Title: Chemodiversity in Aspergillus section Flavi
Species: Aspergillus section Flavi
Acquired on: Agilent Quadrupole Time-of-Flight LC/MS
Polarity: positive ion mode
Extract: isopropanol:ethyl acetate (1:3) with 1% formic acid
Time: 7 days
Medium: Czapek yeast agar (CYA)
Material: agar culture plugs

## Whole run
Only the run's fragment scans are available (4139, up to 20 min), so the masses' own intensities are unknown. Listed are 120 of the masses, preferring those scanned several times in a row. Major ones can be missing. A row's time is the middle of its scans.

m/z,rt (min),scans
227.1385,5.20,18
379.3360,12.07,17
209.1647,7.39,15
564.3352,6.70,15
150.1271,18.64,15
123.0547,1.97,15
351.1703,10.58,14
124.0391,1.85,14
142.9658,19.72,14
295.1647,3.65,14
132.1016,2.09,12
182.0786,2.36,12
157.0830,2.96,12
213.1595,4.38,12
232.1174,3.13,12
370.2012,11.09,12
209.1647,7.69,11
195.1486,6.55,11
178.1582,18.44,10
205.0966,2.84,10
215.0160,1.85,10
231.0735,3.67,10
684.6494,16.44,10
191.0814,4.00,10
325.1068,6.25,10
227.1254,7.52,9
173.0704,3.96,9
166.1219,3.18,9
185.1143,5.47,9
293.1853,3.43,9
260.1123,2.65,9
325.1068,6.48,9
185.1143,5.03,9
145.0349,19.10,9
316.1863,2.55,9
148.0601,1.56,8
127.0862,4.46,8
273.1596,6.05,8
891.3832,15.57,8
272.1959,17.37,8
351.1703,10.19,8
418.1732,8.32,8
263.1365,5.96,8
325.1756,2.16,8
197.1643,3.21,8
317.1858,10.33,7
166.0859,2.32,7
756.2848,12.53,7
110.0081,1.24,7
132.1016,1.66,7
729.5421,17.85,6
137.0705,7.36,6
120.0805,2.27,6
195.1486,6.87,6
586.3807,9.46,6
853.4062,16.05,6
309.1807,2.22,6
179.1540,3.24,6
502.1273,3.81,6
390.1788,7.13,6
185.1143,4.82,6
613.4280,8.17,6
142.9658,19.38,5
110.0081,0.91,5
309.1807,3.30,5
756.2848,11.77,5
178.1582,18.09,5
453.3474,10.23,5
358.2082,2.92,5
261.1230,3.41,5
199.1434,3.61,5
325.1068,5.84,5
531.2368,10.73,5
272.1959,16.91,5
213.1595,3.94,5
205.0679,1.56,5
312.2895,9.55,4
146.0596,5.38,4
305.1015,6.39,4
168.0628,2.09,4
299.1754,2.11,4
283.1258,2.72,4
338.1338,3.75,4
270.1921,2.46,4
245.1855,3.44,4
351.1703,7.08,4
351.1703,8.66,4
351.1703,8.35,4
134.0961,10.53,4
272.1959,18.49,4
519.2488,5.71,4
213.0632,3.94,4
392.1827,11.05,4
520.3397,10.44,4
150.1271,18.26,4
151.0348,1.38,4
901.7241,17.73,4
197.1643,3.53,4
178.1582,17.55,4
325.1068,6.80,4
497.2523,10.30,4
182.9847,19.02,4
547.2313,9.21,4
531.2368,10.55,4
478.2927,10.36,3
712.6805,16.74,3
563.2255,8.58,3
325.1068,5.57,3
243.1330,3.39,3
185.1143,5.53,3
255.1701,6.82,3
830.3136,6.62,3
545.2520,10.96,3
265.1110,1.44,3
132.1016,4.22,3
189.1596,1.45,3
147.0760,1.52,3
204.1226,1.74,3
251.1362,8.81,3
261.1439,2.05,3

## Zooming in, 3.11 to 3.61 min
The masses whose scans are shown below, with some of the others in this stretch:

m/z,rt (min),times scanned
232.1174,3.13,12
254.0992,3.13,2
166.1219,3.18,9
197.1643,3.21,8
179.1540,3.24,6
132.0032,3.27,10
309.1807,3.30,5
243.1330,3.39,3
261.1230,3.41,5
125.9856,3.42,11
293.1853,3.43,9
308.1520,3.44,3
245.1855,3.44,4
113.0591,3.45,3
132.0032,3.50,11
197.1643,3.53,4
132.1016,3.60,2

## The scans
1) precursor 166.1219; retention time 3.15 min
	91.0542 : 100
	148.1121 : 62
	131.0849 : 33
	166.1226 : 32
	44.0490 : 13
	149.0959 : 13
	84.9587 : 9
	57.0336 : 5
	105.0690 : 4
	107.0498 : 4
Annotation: The ion is C10H16NO+. Estimated probability 1.00. Likely class: Benzene and substituted derivatives.
Assigned peaks:
- 166.1226 precursor
- 149.0959 C10H13O+ (loss of NH3)
- 148.1121 C10H14N+ (loss of H2O)
- 131.0849 C10H11+ (loss of H2O + NH3)
- 105.0690 C8H9+ (loss of C2H7NO)
- 91.0542 C7H7+ (loss of C3H9NO)
- 57.0336 C3H5O+
- 44.0490 C2H6N+

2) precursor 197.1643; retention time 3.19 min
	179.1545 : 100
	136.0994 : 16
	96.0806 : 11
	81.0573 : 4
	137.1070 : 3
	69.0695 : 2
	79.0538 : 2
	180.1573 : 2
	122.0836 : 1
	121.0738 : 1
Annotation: The ion is C11H21N2O+. Estimated probability 1.00.
Assigned peaks:
- 179.1545 C11H19N2+ (loss of H2O)
- 136.0994 C8H12N2+•
- 96.0806 C6H10N+

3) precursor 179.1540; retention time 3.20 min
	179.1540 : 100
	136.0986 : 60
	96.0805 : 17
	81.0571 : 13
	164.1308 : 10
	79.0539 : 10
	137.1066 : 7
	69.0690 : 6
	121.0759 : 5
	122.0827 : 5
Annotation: C11H19N2+; most likely C11H18N2 as [M+H]+. No structure assigned. Estimated probability 0.94.
Assigned peaks:
- 179.1540 precursor
- 164.1308 C10H16N2+•
- 137.1066 C8H13N2+ (loss of C3H6)
- 136.0986 C8H12N2+•
- 121.0759 C7H9N2+ (loss of C4H10)
- 96.0805 C6H10N+ (loss of C5H9N)
- 79.0539 C6H7+
- 69.0690 C5H9+

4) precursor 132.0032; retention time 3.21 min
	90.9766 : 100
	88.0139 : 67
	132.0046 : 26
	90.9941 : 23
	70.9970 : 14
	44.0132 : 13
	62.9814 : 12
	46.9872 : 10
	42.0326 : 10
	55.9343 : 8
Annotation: Reads as inorganic or metal-containing ion. A better scan would help confirm this. Estimated probability 0.78.

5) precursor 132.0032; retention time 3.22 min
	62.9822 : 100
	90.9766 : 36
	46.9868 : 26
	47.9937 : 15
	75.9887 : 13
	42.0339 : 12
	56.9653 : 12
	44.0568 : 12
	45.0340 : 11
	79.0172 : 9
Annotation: Reads as inorganic or metal-containing ion. Estimated probability 0.80.

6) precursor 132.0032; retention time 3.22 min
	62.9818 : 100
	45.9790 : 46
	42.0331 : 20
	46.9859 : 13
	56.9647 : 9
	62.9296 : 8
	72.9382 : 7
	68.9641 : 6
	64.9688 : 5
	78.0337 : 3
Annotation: Reads as inorganic or metal-containing ion. Estimated probability 0.80.

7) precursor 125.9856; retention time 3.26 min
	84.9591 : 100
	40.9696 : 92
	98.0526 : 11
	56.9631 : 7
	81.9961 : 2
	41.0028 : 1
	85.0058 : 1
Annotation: Reads as inorganic or metal-containing ion. Estimated probability 0.80.

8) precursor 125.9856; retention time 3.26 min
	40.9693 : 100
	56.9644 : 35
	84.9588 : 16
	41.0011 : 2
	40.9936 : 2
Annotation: Reads as calcium adduct ion (CaC3H4NO2+). Estimated probability 0.72.

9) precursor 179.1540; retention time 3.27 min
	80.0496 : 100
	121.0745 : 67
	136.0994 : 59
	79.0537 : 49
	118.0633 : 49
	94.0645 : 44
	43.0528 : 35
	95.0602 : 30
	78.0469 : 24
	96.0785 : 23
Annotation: C11H19N2+; most likely C11H18N2 as [M+H]+. No structure assigned. Estimated probability 0.84.
Chance of each structure for C11H18N2 [M+H]+:
- Cc1cnc(C)c(CCC(C)C)n1, p=0.19
- 2,5-Dimethyl-3-(2-methylbutyl)pyrazine, CCC(C)Cc1nc(C)cnc1C, p=0.12
- 2-Butyl-3,5,6-trimethylpyrazine, CCCCc1nc(C)c(C)nc1C, p=0.08
- other, p=0.61
Assigned peaks:
- 136.0994 C8H12N2+•
- 95.0602 C5H7N2+ (loss of C6H12)
- 94.0645 C6H8N+ (loss of C5H11N)
- 80.0496 C5H6N+ (loss of C6H13N)
- 79.0537 C6H7+
- 78.0469 C6H6+•

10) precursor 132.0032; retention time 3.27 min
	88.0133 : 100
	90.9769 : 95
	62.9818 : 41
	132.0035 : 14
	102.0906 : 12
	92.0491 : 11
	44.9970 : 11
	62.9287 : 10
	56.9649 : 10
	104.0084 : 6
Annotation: Reads as salt cluster ion (C3H4NO2Na2+). A better scan would help confirm this. Estimated probability 0.94.

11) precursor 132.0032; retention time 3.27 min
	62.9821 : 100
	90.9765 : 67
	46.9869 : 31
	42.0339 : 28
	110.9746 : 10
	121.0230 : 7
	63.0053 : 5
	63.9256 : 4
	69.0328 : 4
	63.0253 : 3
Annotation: Reads as inorganic or metal-containing ion. Estimated probability 0.80.

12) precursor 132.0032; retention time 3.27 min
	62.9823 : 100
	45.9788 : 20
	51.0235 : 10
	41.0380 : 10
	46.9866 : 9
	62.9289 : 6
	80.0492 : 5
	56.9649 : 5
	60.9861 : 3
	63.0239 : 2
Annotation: Reads as inorganic or metal-containing ion. Estimated probability 0.80.

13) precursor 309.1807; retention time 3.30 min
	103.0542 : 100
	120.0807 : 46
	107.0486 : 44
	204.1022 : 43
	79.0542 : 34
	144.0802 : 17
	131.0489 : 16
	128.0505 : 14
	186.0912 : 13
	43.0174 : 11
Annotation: Tentative composition C16H25N2O4+. Estimated probability 0.90.
Chance of each structure for C16H25N2O4 [M]+:
- C[N+](C)(C)CC(O)CC(=O)NC(Cc1ccccc1)C(=O)O (in silico), p=0.22
- other, p=0.78
Assigned peaks:
- 204.1022 C12H14NO2+
- 144.0802 C10H10N+
- 131.0489 C9H7O+
- 120.0807 C8H10N+
- 107.0486 C7H7O+
- 103.0542 C8H7+
- 79.0542 C6H7+
- 43.0174 C2H3O+

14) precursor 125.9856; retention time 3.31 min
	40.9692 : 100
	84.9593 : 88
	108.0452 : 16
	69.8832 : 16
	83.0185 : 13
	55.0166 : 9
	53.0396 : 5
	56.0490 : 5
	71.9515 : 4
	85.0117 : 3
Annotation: Reads as inorganic or metal-containing ion. Estimated probability 0.80.

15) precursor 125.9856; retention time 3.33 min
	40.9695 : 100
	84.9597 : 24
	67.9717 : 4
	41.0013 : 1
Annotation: Reads as inorganic or metal-containing ion. Estimated probability 0.65.

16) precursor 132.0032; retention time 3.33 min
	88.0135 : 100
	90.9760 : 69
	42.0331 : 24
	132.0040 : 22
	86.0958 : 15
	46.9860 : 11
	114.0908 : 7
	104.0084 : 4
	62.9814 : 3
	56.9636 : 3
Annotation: Reads as salt cluster ion (C3H4NO2Na2+). A better scan would help confirm this. Estimated probability 0.94.

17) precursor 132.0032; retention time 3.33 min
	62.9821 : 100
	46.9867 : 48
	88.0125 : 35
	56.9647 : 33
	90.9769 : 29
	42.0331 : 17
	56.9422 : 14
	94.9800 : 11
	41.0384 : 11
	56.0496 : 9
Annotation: Reads as inorganic or metal-containing ion. Estimated probability 0.80.

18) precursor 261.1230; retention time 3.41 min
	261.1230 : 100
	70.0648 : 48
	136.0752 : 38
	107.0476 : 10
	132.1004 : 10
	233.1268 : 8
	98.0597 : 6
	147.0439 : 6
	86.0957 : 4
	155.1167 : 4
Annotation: cyclo(tyrosyl-prolyl), O=C1NC(Cc2ccc(O)cc2)C(=O)N2CCCC12 or a close isomer (C14H16N2O3, [M+H]+). Estimated probability 0.96.
Assigned peaks:
- 261.1230 precursor
- 147.0439 C9H7O2+
- 136.0752 C8H10NO+
- 98.0597 C5H8NO+
- 86.0957 C5H12N+
- 70.0648 C4H8N+

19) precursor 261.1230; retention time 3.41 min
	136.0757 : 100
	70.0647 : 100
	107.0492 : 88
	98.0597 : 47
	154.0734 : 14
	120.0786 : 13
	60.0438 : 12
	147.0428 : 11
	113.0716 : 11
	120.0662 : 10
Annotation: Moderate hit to cyclo(tyrosyl-prolyl), O=C1C(Cc2ccc(O)cc2)N=C(O)C2CCCN12; C14H16N2O3 as [M+H]+. The formula is firmer than the structure.
Assigned peaks:
- 154.0734 C7H10N2O2+•
- 147.0428 C9H7O2+
- 136.0757 C8H10NO+
- 113.0716 C5H9N2O+
- 107.0492 C7H7O+
- 98.0597 C5H8NO+
- 70.0647 C4H8N+

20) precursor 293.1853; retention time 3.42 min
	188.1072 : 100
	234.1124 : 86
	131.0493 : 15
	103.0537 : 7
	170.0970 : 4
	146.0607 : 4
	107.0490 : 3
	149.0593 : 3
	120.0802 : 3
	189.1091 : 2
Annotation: C16H25N2O3+; most likely C16H25N2O3 as [M]+. No structure assigned. Estimated probability 0.97.
Chance of each structure for C16H25N2O3 [M]+:
- C[N+](C)(C)CCCC(=O)NC(Cc1ccccc1)C(=O)O (in silico), p=0.22
- other, p=0.78
Assigned peaks:
- 234.1124 C13H16NO3+ (loss of C3H9N)
- 188.1072 C12H14NO+
- 131.0493 C9H7O+
- 103.0537 C8H7+

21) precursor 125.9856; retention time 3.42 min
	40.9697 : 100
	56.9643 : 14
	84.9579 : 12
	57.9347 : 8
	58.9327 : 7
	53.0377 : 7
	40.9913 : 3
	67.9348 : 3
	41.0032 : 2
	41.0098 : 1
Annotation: Reads as inorganic or metal-containing ion. Estimated probability 0.80.

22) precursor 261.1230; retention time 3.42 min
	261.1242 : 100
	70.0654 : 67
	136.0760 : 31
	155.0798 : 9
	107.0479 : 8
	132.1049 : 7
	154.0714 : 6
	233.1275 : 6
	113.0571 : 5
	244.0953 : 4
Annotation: Formula C14H16N2O3, ion [M+H]+. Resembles cyclo(tyrosyl-prolyl) (O=C1C(Cc2ccc(O)cc2)N=C(O)C2CCCN12) but not peak for peak; possibly an isomer.
Assigned peaks:
- 261.1242 precursor
- 233.1275 C13H17N2O2+ (loss of CO)
- 136.0760 C8H10NO+
- 70.0654 C4H8N+

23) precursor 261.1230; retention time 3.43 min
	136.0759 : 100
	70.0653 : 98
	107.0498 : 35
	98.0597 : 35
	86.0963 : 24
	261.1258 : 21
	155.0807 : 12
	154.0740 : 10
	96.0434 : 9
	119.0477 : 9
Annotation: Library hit: cyclo(tyrosyl-prolyl); C14H16N2O3; [M+H]+; O=C1C(Cc2ccc(O)cc2)N=C(O)C2CCCN12.
Assigned peaks:
- 261.1258 precursor
- 155.0807 C7H11N2O2+ (*C1N=C(O)C2CCCN2C1=O)
- 154.0740 C7H10N2O2+•
- 136.0759 C8H10NO+ tyrosine immonium
- 107.0498 C7H7O+ hydroxybenzyl
- 98.0597 C5H8NO+
- 70.0653 C4H8N+ pyrrolinium (proline/pyrrolidine immonium)

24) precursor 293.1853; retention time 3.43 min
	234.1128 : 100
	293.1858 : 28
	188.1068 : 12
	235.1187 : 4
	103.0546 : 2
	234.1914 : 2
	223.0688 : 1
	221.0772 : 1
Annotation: C16H25N2O3+; most likely C16H25N2O3 as [M]+. No structure assigned. Estimated probability 0.84.
Chance of each structure for C16H25N2O3 [M]+:
- C[N+](C)(C)CCCC(=O)NC(Cc1ccccc1)C(=O)O (in silico), p=0.22
- other, p=0.78
Assigned peaks:
- 293.1858 precursor
- 234.1128 C13H16NO3+ (loss of C3H9N)
- 188.1068 C12H14NO+

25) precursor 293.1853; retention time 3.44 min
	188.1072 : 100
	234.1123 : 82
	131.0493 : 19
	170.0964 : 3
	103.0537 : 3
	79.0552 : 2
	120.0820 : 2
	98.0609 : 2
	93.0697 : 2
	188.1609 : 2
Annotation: C16H25N2O3+; most likely C16H25N2O3 as [M]+. No structure assigned. Estimated probability 0.96.
Chance of each structure for C16H25N2O3 [M]+:
- C[N+](C)(C)CCCC(=O)NC(Cc1ccccc1)C(=O)O (in silico), p=0.22
- other, p=0.78
Assigned peaks:
- 234.1123 C13H16NO3+ (loss of C3H9N)
- 188.1072 C12H14NO+
- 131.0493 C9H7O+

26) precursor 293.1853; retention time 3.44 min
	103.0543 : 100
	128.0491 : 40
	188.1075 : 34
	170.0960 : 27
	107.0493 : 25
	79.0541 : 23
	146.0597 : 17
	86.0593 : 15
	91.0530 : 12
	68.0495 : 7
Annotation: C16H25N2O3+; most likely C16H24N2O3 as [M+H]+. No structure assigned. Estimated probability 0.85.
Chance of each structure for C16H24N2O3 [M+H]+:
- CC(C)NCCCC(=O)NC(Cc1ccccc1)C(=O)O, p=0.49
- CC(C)NCCCC(=O)NCC(C(=O)O)c1ccccc1, p=0.13
- other, p=0.38
Assigned peaks:
- 188.1075 C12H14NO+
- 146.0597 C9H8NO+
- 128.0491 C9H6N+
- 107.0493 C7H7O+
- 103.0543 C8H7+
- 86.0593 C4H8NO+
- 79.0541 C6H7+
- 68.0495 C4H6N+

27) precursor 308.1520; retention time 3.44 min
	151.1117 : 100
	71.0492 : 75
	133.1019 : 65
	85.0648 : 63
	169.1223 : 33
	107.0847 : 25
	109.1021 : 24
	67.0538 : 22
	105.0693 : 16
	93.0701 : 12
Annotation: The ion is C13H26NO5S+. Estimated probability 0.98.
Assigned peaks:
- 169.1223 C10H17O2+
- 151.1117 C10H15O+
- 133.1019 C10H13+
- 107.0847 C8H11+
- 105.0693 C8H9+
- 93.0701 C7H9+
- 85.0648 C5H9O+
- 71.0492 C4H7O+
- 67.0538 C5H7+

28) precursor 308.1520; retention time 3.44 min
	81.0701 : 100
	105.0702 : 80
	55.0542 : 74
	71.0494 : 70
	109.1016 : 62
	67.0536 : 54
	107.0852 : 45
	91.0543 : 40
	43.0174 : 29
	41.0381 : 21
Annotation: C13H26NO5S+; most likely C13H25NO5S as [M+H]+. No structure assigned. Estimated probability 0.96. Likely class: Carboxylic acids and derivatives.
Assigned peaks:
- 109.1016 C8H13+
- 107.0852 C8H11+
- 105.0702 C8H9+
- 91.0543 C7H7+
- 81.0701 C6H9+
- 71.0494 C4H7O+
- 67.0536 C5H7+
- 55.0542 C4H7+
- 43.0174 C2H3O+
- 41.0381 C3H5+

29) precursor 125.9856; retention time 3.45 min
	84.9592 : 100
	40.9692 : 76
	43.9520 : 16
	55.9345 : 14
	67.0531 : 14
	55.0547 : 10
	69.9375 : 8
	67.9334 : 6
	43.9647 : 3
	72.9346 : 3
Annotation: Reads as inorganic or metal-containing ion. Estimated probability 0.80.

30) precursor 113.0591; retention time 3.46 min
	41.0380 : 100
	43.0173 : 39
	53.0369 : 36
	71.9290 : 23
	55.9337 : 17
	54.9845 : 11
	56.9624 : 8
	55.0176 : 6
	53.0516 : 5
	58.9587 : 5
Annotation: Tentative composition C6H9O2+. Estimated probability 0.90.
Assigned peaks:
- 55.0176 C3H3O+ (loss of C3H6O)
- 43.0173 C2H3O+ (loss of C4H6O)
- 41.0380 C3H5+ (loss of C3H4O2)

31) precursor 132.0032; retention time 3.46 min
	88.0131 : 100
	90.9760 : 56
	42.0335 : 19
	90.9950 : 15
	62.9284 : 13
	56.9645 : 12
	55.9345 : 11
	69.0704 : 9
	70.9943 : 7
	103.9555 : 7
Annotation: Reads as salt cluster ion (C3H4NO2Na2+). A better scan would help confirm this. Estimated probability 0.95.

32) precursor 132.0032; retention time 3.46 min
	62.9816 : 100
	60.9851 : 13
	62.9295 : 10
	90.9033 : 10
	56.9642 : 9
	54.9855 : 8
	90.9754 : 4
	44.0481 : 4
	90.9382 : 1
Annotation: Reads as inorganic or metal-containing ion. A better scan would help confirm this. Estimated probability 0.78.

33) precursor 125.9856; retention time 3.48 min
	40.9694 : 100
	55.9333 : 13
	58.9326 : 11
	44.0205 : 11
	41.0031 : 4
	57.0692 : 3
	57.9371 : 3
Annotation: Reads as inorganic or metal-containing ion. Estimated probability 0.80.

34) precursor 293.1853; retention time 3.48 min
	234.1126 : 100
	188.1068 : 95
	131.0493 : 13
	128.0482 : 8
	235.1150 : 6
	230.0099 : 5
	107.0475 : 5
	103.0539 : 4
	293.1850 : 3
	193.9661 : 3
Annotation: C16H25N2O3+; most likely C16H25N2O3 as [M]+. No structure assigned. Estimated probability 0.95.
Chance of each structure for C16H25N2O3 [M]+:
- C[N+](C)(C)CCCC(=O)NC(Cc1ccccc1)C(=O)O (in silico), p=0.22
- other, p=0.78
Assigned peaks:
- 293.1850 precursor
- 234.1126 C13H16NO3+ (loss of C3H9N)
- 188.1068 C12H14NO+
- 131.0493 C9H7O+
- 128.0482 C9H6N+
- 103.0539 C8H7+

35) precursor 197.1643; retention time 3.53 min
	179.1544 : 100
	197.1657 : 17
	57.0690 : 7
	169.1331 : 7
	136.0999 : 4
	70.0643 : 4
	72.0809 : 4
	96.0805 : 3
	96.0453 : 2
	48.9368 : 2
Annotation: The ion is C11H21N2O+. Estimated probability 1.00.
Assigned peaks:
- 197.1657 precursor
- 179.1544 C11H19N2+ (loss of H2O)
- 169.1331 C9H17N2O+ (loss of C2H4)
- 72.0809 C4H10N+
- 70.0643 C4H8N+
- 57.0690 C4H9+

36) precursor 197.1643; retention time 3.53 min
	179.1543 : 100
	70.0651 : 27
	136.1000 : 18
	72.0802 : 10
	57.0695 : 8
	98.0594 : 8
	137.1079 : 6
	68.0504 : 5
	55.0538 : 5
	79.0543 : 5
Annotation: The ion is C11H21N2O+. Estimated probability 1.00.
Assigned peaks:
- 179.1543 C11H19N2+ (loss of H2O)
- 137.1079 C8H13N2+ (loss of C3H8O)
- 136.1000 C8H12N2+•
- 98.0594 C5H8NO+ (loss of C6H13N)
- 79.0543 C6H7+
- 72.0802 C4H10N+
- 70.0651 C4H8N+
- 57.0695 C4H9+
- 55.0538 C4H7+

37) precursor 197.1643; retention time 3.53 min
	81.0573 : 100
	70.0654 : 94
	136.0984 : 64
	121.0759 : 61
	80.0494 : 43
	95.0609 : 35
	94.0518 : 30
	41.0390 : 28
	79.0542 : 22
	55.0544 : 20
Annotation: C11H21N2O+; most likely C11H20N2O as [M+H]+. No structure assigned. Estimated probability 0.94.
Assigned peaks:
- 136.0984 C8H12N2+•
- 95.0609 C5H7N2+
- 94.0518 C5H6N2+•
- 80.0494 C5H6N+
- 79.0542 C6H7+
- 70.0654 C4H8N+
- 55.0544 C4H7+
- 41.0390 C3H5+

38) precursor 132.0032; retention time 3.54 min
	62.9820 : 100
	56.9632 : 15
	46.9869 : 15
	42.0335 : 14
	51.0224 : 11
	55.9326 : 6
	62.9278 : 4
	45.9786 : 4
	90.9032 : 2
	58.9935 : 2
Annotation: Reads as inorganic or metal-containing ion. Estimated probability 0.80.

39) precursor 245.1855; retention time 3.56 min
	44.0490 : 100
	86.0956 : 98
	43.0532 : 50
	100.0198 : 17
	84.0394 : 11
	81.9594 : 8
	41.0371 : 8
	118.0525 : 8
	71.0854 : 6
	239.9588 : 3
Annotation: [M+H]+ of C12H24N2O3; a weak lead is Leucylleucine, CC(C)CC(N)C(=O)NC(CC(C)C)C(=O)O or something close to it. Estimated probability 0.68.
Assigned peaks:
- 86.0956 C5H12N+
- 71.0854 C5H11+
- 44.0490 C2H6N+
- 43.0532 C3H7+

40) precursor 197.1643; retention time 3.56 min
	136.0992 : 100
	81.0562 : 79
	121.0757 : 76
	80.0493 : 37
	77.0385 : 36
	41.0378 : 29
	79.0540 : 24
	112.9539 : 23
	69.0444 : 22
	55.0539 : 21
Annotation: C11H21N2O+; most likely C11H20N2O as [M+H]+. No structure assigned. Estimated probability 0.94.
Assigned peaks:
- 136.0992 C8H12N2+•
- 80.0493 C5H6N+
- 79.0540 C6H7+
- 77.0385 C6H5+
- 69.0444 C3H5N2+
- 55.0539 C4H7+
- 41.0378 C3H5+

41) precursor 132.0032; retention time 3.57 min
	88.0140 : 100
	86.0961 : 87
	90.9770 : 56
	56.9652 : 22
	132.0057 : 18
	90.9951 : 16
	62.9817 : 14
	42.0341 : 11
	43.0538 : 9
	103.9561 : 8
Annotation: Reads as salt cluster ion (C3H4NO2Na2+). A better scan would help confirm this. Estimated probability 0.95.

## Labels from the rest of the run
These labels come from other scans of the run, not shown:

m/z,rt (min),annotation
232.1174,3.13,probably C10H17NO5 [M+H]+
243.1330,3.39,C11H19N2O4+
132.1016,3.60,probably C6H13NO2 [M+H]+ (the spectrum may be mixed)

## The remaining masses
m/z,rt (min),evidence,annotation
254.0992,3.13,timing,probably [M+Na]+ of the molecule that gives 232.1174 (C10H17NO5)
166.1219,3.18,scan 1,C10H16NO+
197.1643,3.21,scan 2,C11H21N2O+
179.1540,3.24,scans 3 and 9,probably C11H18N2 [M+H]+
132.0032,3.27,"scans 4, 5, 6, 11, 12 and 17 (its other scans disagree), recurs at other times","probably an inorganic or metal-containing ion (perhaps background, or a peak's tail)"
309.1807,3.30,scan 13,tentatively C16H25N2O4+
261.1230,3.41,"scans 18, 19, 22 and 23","cyclo(tyrosyl-prolyl) or an isomer, C14H16N2O3 [M+H]+"
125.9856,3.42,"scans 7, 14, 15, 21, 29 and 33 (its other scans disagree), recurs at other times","probably an inorganic or metal-containing ion (perhaps background, or a peak's tail)"
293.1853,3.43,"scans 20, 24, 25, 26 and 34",probably C16H25N2O3 [M]+
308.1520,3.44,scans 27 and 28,probably C13H25NO5S [M+H]+
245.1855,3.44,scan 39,"tentatively Leucylleucine or an isomer, C12H24N2O3 [M+H]+"
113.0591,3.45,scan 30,tentatively C6H9O2+
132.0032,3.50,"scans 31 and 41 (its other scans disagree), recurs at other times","probably a salt cluster ion (perhaps background, or a peak's tail)"
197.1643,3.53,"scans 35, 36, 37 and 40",probably C11H20N2O [M+H]+

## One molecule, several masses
- At 3.13 min, 2 masses probably come from one molecule, C10H17NO5: 232.1174 [M+H]+ and 254.0992 [M+Na]+.